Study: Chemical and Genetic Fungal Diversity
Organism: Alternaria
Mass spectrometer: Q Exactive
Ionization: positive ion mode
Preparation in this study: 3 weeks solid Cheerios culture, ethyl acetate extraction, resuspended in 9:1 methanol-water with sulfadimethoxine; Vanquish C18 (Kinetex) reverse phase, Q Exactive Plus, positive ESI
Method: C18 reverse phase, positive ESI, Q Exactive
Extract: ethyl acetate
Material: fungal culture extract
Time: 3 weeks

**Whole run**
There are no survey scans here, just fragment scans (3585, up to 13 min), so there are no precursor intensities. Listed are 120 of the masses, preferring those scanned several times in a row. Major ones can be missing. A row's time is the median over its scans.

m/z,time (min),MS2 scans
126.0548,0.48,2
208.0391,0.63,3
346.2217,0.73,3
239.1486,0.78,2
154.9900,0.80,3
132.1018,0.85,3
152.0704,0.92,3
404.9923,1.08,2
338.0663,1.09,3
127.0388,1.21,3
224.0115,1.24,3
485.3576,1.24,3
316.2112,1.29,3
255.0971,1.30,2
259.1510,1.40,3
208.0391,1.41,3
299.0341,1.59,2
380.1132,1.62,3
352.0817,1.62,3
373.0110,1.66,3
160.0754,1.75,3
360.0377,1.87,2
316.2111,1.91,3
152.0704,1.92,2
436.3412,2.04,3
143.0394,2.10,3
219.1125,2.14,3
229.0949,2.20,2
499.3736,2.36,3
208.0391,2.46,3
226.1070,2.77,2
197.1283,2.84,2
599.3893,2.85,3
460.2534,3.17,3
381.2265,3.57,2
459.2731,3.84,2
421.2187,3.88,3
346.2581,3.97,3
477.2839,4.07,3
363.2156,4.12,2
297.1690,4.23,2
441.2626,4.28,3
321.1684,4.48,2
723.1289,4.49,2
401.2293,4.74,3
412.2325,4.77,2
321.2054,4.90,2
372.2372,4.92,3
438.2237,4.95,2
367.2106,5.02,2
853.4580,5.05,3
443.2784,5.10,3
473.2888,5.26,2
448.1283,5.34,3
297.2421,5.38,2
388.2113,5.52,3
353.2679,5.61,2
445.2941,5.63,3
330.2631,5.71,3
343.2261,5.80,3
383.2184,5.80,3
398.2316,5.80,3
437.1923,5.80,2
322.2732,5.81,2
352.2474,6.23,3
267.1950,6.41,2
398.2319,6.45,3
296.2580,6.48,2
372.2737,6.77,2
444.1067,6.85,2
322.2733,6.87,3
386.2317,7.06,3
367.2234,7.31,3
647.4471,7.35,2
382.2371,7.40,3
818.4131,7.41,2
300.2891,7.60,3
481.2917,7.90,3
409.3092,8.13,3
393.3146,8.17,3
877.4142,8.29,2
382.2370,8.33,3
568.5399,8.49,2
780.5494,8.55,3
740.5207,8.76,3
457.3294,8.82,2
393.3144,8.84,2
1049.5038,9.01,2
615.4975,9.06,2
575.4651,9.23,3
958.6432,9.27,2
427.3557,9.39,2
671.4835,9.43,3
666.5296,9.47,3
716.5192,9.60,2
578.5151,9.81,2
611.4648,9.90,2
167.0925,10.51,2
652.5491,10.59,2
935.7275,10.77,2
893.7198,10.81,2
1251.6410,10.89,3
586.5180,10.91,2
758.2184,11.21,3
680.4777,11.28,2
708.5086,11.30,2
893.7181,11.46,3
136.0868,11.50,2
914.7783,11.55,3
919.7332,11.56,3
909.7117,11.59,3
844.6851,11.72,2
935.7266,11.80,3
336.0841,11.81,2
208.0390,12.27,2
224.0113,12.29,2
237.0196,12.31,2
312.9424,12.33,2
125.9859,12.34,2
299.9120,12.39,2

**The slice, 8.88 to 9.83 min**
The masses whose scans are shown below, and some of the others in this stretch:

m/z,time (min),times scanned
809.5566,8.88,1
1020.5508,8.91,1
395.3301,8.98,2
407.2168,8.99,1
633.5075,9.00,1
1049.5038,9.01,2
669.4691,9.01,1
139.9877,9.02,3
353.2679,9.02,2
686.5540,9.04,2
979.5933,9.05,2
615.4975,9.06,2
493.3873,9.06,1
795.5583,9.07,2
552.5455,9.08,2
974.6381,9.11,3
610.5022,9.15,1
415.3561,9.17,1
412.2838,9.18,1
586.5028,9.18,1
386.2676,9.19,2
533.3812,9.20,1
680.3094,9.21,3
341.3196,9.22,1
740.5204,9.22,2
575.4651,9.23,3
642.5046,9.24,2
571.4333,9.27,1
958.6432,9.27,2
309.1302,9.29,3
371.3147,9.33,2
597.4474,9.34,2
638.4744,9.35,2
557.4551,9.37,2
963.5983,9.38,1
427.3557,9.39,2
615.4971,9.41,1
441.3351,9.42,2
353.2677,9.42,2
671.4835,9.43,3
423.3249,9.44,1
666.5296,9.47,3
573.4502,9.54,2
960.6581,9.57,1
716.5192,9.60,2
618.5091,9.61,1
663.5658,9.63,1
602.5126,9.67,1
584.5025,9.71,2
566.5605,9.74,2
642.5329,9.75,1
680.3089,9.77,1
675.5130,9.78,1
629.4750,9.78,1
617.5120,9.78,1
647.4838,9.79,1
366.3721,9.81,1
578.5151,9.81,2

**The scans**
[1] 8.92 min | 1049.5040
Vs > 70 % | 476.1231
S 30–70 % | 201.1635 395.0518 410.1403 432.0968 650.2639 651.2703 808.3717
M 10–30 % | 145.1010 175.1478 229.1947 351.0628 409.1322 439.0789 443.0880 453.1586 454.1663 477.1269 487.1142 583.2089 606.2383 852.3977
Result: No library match. Formula: undetermined. Fragments with one fitting formula: 145.1010 C11H13+.

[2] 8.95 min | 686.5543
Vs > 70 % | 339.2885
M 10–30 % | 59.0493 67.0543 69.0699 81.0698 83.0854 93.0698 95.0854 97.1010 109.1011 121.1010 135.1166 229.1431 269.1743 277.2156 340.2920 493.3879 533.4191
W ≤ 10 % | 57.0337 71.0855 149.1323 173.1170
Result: Best ion formula, uncertain: C39H76NO8+.
Fragment ions: 57.0337 = C3H5O+; 59.0493 = C3H7O+; 67.0543 = C5H7+; 69.0699 = C5H9+; 71.0855 = C5H11+; 81.0698 = C6H9+; 83.0854 = C6H11+; 93.0698 = C7H9+; 95.0854 = C7H11+; 97.1010 = C7H13+; 109.1011 = C8H13+; 135.1166 = C10H15+; 149.1323 = C11H17+; 173.1170 = C9H17O3+; 229.1431 = C12H21O4+; 269.1743 = C15H25O4+; 277.2156 = C18H29O2+; 339.2885 = C21H39O3+

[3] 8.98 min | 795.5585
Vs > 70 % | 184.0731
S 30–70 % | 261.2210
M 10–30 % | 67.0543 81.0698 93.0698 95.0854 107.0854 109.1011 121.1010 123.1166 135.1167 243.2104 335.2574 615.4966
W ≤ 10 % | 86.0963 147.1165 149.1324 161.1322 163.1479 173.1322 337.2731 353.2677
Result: Best ion formula, uncertain: C42H81N2NaO8P+. Another ion of the same compound would help confirm this.
Fragment ions: 67.0543 = C5H7+; 81.0698 = C6H9+; 86.0963 = C5H12N+; 93.0698 = C7H9+; 95.0854 = C7H11+; 107.0854 = C8H11+; 109.1011 = C8H13+; 123.1166 = C9H15+; 135.1167 = C10H15+; 147.1165 = C11H15+; 149.1324 = C11H17+; 161.1322 = C12H17+; 163.1479 = C12H19+; 173.1322 = C13H17+; 243.2104 = C18H27+; 261.2210 = C18H29O+

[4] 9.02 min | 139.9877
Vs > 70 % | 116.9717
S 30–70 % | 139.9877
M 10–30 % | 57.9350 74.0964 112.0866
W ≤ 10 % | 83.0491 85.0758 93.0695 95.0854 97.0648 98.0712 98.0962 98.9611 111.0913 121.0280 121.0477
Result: Reads as inorganic or metal-containing ion. A better scan would help confirm this.

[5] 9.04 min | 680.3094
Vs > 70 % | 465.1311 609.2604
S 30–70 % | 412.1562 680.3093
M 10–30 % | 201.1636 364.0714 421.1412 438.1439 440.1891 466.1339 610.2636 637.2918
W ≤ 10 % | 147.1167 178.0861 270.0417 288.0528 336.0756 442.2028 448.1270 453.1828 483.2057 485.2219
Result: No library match. Formula: undetermined. Fragments with one fitting formula: 147.1167 C11H15+.

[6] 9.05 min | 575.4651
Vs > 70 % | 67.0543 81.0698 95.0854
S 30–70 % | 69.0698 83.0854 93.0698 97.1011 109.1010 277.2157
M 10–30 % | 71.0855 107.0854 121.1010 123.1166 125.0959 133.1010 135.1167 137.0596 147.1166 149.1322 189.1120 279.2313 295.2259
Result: Best ion formula, uncertain: C36H63O5+.
Fragment ions: 67.0543 = C5H7+; 69.0698 = C5H9+; 71.0855 = C5H11+; 81.0698 = C6H9+; 83.0854 = C6H11+; 93.0698 = C7H9+; 95.0854 = C7H11+; 97.1011 = C7H13+; 107.0854 = C8H11+; 109.1010 = C8H13+; 123.1166 = C9H15+; 125.0959 = C8H13O+; 133.1010 = C10H13+; 135.1167 = C10H15+; 137.0596 = C8H9O2+; 147.1166 = C11H15+; 149.1322 = C11H17+; 189.1120 = C9H17O4+; 277.2157 = C18H29O2+; 279.2313 = C18H31O2+; 295.2259 = C18H31O3+

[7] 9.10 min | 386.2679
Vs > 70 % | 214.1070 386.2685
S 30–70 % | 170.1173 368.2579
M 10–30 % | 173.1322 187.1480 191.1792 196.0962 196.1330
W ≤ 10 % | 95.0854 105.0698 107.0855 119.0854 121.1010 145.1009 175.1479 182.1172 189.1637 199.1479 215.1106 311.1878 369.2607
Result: C24H36NO3+; most likely C24H35NO3 as [M+H]+. No structure assigned.
Fragment ions: 95.0854 = C7H11+; 105.0698 = C8H9+; 107.0855 = C8H11+; 119.0854 = C9H11+; 145.1009 = C11H13+; 170.1173 = C9H16NO2+; 173.1322 = C13H17+; 175.1479 = C13H19+; 182.1172 = C10H16NO2+; 187.1480 = C14H19+; 189.1637 = C14H21+; 191.1792 = C14H23+; 196.0962 = C10H14NO3+; 196.1330 = C11H18NO2+; 199.1479 = C15H19+; 368.2579 = C24H34NO2+ (loss of H2O); 386.2685 = precursor

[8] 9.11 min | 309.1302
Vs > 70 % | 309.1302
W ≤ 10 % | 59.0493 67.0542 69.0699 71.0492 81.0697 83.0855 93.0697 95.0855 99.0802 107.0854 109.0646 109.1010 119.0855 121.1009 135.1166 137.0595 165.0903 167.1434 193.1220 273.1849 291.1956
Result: Best ion formula, uncertain: C14H22NaO6+.
Fragment ions: 59.0493 = C3H7O+; 67.0542 = C5H7+; 69.0699 = C5H9+; 71.0492 = C4H7O+; 81.0697 = C6H9+; 83.0855 = C6H11+; 93.0697 = C7H9+; 95.0855 = C7H11+; 99.0802 = C6H11O+; 107.0854 = C8H11+; 109.0646 = C7H9O+; 109.1010 = C8H13+; 119.0855 = C9H11+; 135.1166 = C10H15+; 137.0595 = C8H9O2+; 165.0903 = C10H13O2+; 167.1434 = C11H19O+; 193.1220 = C12H17O2+; 309.1302 = precursor

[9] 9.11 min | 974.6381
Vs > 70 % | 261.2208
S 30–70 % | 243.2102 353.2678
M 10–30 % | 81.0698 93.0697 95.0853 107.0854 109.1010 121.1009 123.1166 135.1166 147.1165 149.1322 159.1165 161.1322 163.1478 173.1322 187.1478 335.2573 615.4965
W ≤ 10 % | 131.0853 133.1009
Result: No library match. Formula: undetermined. Fragments with one fitting formula: 173.1322 C13H17+, 163.1478 C12H19+, 161.1322 C12H17+, 159.1165 C12H15+, 149.1322 C11H17+, 147.1165 C11H15+, 135.1166 C10H15+, 133.1009 C10H13+, 131.0853 C10H11+, 123.1166 C9H15+, 109.1010 C8H13+, 107.0854 C8H11+, 95.0853 C7H11+, 93.0697 C7H9+, 81.0698 C6H9+.

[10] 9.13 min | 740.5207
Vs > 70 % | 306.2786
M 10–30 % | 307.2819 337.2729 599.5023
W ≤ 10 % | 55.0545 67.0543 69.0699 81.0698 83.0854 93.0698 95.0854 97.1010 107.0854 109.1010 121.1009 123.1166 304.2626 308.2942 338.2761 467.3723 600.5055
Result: [M+H]+ of C41H74NO8P; a weak lead is LNAPE 18:2/N-18:2, CCCCCC=CCC=CCCCCCCCC(=O)NCCOP(=O)(O)OCC(O)COC(=O)CCCCCCCC=CCC=CCCCCC or something close to it. Likely class: Glycerophospholipids.
Fragment ions: 67.0543 = C5H7+; 69.0699 = C5H9+; 81.0698 = C6H9+; 95.0854 = C7H11+; 109.1010 = C8H13+; 306.2786 = C20H36NO+; 337.2729 = C21H37O3+; 599.5023 = C39H67O4+

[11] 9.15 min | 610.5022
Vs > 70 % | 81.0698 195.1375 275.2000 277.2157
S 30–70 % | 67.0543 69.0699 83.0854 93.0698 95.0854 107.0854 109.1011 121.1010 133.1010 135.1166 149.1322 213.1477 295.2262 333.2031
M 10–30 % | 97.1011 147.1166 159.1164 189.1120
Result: C36H68NO6+; most likely C36H64O6 as [M+NH4]+. No structure assigned. A better scan would help confirm this.
Fragment ions: 67.0543 = C5H7+; 69.0699 = C5H9+; 81.0698 = C6H9+; 83.0854 = C6H11+; 93.0698 = C7H9+; 95.0854 = C7H11+; 97.1011 = C7H13+; 107.0854 = C8H11+; 109.1011 = C8H13+; 133.1010 = C10H13+; 135.1166 = C10H15+; 147.1166 = C11H15+; 149.1322 = C11H17+; 159.1164 = C12H15+; 189.1120 = C9H17O4+; 195.1375 = C12H19O2+; 213.1477 = C12H21O3+; 275.2000 = C18H27O2+; 277.2157 = C18H29O2+; 295.2262 = C18H31O3+

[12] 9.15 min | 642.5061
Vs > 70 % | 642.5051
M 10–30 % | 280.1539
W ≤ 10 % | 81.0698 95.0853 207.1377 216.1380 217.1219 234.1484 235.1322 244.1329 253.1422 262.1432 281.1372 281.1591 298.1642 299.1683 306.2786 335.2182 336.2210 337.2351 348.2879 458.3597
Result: Best ion formula, uncertain: C38H69NNaO5+. Another ion of the same compound would help confirm this.
Fragment ions: 81.0698 = C6H9+; 95.0853 = C7H11+; 207.1377 = C13H19O2+; 216.1380 = C14H18NO+; 217.1219 = C14H17O2+; 234.1484 = C14H20NO2+; 235.1322 = C14H19O3+; 244.1329 = C15H18NO2+; 253.1422 = C14H21O4+; 262.1432 = C15H20NO3+; 280.1539 = C15H22NO4+; 281.1372 = C15H21O5+; 298.1642 = C15H24NO5+; 306.2786 = C20H36NO+; 335.2182 = C18H32NaO4+; 337.2351 = C18H34NaO4+; 348.2879 = C20H39NNaO2+; 458.3597 = C27H49NNaO3+; 642.5051 = precursor

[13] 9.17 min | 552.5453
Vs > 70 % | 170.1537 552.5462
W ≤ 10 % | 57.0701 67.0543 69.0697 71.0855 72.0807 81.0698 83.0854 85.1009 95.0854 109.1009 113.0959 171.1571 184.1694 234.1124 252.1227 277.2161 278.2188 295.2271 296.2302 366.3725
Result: C34H70N3O2+; most likely C34H69N3O2 as [M+H]+. No structure assigned.
Structure candidates for C34H69N3O2 [M+H]+, most likely first: CCCCCCCCCCCCCCCCCCCC(=O)NCCCCNCCCNC(=O)CCCCCC (in silico): 12%; other: 88%
Fragment ions: 57.0701 = C4H9+; 71.0855 = C5H11+; 81.0698 = C6H9+; 95.0854 = C7H11+; 109.1009 = C8H13+; 170.1537 = C10H20NO+; 184.1694 = C11H22NO+; 277.2161 = C18H29O2+; 366.3725 = C24H48NO+; 552.5462 = precursor

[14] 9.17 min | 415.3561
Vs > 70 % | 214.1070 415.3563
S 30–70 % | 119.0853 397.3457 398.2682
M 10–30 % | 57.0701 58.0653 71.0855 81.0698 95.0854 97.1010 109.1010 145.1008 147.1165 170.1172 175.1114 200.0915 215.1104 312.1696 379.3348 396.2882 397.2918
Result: C28H47O2+; most likely C28H46O2 as [M+H]+. No structure assigned. A better scan would help confirm this.
Structure candidates for C28H46O2 [M+H]+, most likely first: C=CC(C)(O)CCC(C)C1CCC2C3CC=C4CC(C)(O)CCC4(C)C3CCC12C: 7%; C=C(C)C1CCC2(O)CCC3C(CCC4C3(C)CCC3C(C)(C)C(O)CCC34C)C12: 4%; other: 89%
Fragment ions: 57.0701 = C4H9+; 71.0855 = C5H11+; 81.0698 = C6H9+; 95.0854 = C7H11+; 97.1010 = C7H13+; 109.1010 = C8H13+; 119.0853 = C9H11+; 145.1008 = C11H13+; 147.1165 = C11H15+; 175.1114 = C12H15O+; 379.3348 = C28H43+ (loss of 2 H2O); 397.3457 = C28H45O+ (loss of H2O); 415.3563 = precursor

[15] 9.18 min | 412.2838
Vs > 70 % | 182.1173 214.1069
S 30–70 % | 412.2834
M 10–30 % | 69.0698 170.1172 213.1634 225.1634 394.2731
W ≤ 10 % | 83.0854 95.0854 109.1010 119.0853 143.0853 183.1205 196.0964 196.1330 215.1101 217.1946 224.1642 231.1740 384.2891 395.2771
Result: Composition C26H38NO3+; not identified further.
Fragment ions: 69.0698 = C5H9+; 83.0854 = C6H11+; 95.0854 = C7H11+; 109.1010 = C8H13+; 119.0853 = C9H11+; 143.0853 = C11H11+; 170.1172 = C9H16NO2+; 182.1173 = C10H16NO2+; 196.0964 = C10H14NO3+; 196.1330 = C11H18NO2+; 213.1634 = C16H21+; 217.1946 = C16H25+; 224.1642 = C13H22NO2+; 225.1634 = C17H21+; 231.1740 = C16H23O+; 384.2891 = C25H38NO2+ (loss of CO); 394.2731 = C26H36NO2+ (loss of H2O); 412.2834 = precursor

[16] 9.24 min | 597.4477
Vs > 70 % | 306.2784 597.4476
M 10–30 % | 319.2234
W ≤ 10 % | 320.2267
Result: Best ion formula, uncertain: C36H62NaO5+.

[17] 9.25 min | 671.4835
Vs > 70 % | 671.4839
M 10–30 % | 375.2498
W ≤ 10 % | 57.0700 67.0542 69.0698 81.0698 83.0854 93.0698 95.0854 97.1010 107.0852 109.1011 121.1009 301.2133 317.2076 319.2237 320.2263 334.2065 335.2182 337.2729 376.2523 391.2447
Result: Best ion formula, uncertain: C39H68NaO7+.
Fragment ions: 57.0700 = C4H9+; 67.0542 = C5H7+; 69.0698 = C5H9+; 81.0698 = C6H9+; 83.0854 = C6H11+; 93.0698 = C7H9+; 95.0854 = C7H11+; 97.1010 = C7H13+; 107.0852 = C8H11+; 109.1011 = C8H13+; 301.2133 = C18H30NaO2+; 317.2076 = C18H30NaO3+; 319.2237 = C18H32NaO3+; 335.2182 = C18H32NaO4+; 337.2729 = C21H37O3+; 375.2498 = C21H36NaO4+; 391.2447 = C21H36NaO5+; 671.4839 = precursor

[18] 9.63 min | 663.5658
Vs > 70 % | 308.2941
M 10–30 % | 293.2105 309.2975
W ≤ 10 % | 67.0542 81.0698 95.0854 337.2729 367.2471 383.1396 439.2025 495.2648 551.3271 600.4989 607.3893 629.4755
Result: Best ion formula, uncertain: C40H75N2O5+. Another ion of the same compound would help confirm this.
Fragment ions: 293.2105 = C18H29O3+; 308.2941 = C20H38NO+; 337.2729 = C21H37O3+

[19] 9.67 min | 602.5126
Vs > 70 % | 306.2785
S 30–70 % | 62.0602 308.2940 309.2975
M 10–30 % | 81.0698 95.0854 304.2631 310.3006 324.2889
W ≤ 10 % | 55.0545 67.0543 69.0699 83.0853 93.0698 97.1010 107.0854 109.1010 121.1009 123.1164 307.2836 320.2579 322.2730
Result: Best ion formula, uncertain: C38H68NO4+. A better scan would help confirm this.
Fragment ions: 62.0602 = C2H8NO+; 67.0543 = C5H7+; 69.0699 = C5H9+; 81.0698 = C6H9+; 83.0853 = C6H11+; 93.0698 = C7H9+; 95.0854 = C7H11+; 109.1010 = C8H13+; 304.2631 = C20H34NO+; 306.2785 = C20H36NO+; 308.2940 = C20H38NO+; 320.2579 = C20H34NO2+; 322.2730 = C20H36NO2+; 324.2889 = C20H38NO2+

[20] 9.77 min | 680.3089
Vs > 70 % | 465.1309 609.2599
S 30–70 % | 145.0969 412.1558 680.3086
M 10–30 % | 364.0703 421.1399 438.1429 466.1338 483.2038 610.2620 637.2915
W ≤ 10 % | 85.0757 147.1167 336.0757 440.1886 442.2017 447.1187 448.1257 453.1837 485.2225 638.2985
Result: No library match. Formula: undetermined. Fragments with one fitting formula: 147.1167 C11H15+, 145.0969 C6H13N2O2+, 85.0757 C4H9N2+.

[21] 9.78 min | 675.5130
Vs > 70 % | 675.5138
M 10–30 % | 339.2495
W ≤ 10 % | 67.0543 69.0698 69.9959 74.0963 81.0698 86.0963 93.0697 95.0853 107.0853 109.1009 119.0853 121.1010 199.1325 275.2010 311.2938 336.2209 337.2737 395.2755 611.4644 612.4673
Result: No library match. Formula candidates: C36H71N2O9+, score 0.14. Fragments with one fitting formula: 119.0853 C9H11+, 109.1009 C8H13+, 107.0853 C8H11+, 95.0853 C7H11+, 93.0697 C7H9+, 86.0963 C5H12N+, 81.0698 C6H9+, 74.0963 C4H12N+, 69.0698 C5H9+, 67.0543 C5H7+.

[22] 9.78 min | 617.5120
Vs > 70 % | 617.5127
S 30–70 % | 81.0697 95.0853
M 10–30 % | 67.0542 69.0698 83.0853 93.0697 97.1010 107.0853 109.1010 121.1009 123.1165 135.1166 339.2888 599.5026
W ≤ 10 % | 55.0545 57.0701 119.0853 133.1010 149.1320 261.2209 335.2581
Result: Best ion formula, uncertain: C39H69O5+.
Fragment ions: 55.0545 = C4H7+; 57.0701 = C4H9+; 67.0542 = C5H7+; 69.0698 = C5H9+; 81.0697 = C6H9+; 83.0853 = C6H11+; 93.0697 = C7H9+; 95.0853 = C7H11+; 97.1010 = C7H13+; 107.0853 = C8H11+; 109.1010 = C8H13+; 119.0853 = C9H11+; 123.1165 = C9H15+; 133.1010 = C10H13+; 135.1166 = C10H15+; 149.1320 = C11H17+; 261.2209 = C18H29O+; 335.2581 = C21H35O3+; 339.2888 = C21H39O3+; 599.5026 = C39H67O4+ (loss of H2O); 617.5127 = precursor

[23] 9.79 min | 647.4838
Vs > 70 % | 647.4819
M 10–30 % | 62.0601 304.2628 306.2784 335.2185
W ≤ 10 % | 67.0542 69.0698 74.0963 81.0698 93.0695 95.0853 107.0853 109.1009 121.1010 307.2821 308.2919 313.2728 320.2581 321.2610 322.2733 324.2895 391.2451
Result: Best ion formula, uncertain: C37H68NaO7+. A better scan would help confirm this.

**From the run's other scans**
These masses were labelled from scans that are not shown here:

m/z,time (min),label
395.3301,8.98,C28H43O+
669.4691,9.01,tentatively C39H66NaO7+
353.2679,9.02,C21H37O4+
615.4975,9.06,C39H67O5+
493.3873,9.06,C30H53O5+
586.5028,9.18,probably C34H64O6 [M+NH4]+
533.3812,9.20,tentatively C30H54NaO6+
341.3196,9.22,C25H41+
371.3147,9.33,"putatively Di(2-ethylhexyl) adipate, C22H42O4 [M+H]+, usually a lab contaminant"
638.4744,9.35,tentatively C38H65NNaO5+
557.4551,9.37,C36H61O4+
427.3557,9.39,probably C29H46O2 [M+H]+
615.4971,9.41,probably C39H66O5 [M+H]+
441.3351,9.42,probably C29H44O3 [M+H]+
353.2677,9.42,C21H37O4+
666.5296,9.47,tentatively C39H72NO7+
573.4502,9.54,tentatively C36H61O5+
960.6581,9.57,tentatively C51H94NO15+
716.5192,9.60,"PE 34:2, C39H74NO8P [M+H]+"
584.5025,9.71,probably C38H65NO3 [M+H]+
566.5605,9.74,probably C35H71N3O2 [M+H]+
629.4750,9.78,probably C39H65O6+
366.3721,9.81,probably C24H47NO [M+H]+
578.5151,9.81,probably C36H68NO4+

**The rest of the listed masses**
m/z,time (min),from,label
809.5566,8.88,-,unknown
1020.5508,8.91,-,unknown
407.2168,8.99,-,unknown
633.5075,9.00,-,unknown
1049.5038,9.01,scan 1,unknown
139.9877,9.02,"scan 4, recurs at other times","probably an inorganic or metal-containing ion (perhaps background, or a peak's tail)"
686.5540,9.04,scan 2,tentatively C39H76NO8+
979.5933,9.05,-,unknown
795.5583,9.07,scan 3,tentatively C42H81N2NaO8P+
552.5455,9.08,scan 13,probably C34H69N3O2 [M+H]+
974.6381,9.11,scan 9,unknown
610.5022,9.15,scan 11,probably C36H64O6 [M+NH4]+
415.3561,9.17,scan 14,probably C28H46O2 [M+H]+
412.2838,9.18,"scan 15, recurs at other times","C26H38NO3+ (perhaps background, or a peak's tail)"
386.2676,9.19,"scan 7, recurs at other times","probably C24H35NO3 [M+H]+ (perhaps background, or a peak's tail)"
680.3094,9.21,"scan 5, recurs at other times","unknown (perhaps background, or a peak's tail)"
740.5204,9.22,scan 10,"tentatively LNAPE 18:2/N-18:2 or an isomer, C41H74NO8P [M+H]+"
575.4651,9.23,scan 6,tentatively C36H63O5+
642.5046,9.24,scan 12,tentatively C38H69NNaO5+
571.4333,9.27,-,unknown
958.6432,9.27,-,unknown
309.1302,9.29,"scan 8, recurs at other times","tentatively C14H22NaO6+ (perhaps background, or a peak's tail)"
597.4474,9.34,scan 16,tentatively C36H62NaO5+
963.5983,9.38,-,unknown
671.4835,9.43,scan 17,tentatively C39H68NaO7+
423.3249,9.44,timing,probably [M+H-H2O]+ of the molecule that gives 441.3351 (C29H44O3)
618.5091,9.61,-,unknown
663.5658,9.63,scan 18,tentatively C40H75N2O5+
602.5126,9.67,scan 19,tentatively C38H68NO4+
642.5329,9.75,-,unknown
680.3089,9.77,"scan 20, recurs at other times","unknown (perhaps background, or a peak's tail)"
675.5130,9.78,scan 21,unknown
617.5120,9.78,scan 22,tentatively C39H69O5+
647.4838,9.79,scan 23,tentatively C37H68NaO7+

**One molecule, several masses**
- At 9.42 min, 2 masses probably come from one molecule, C29H44O3: 441.3351 [M+H]+ and 423.3249 [M+H-H2O]+.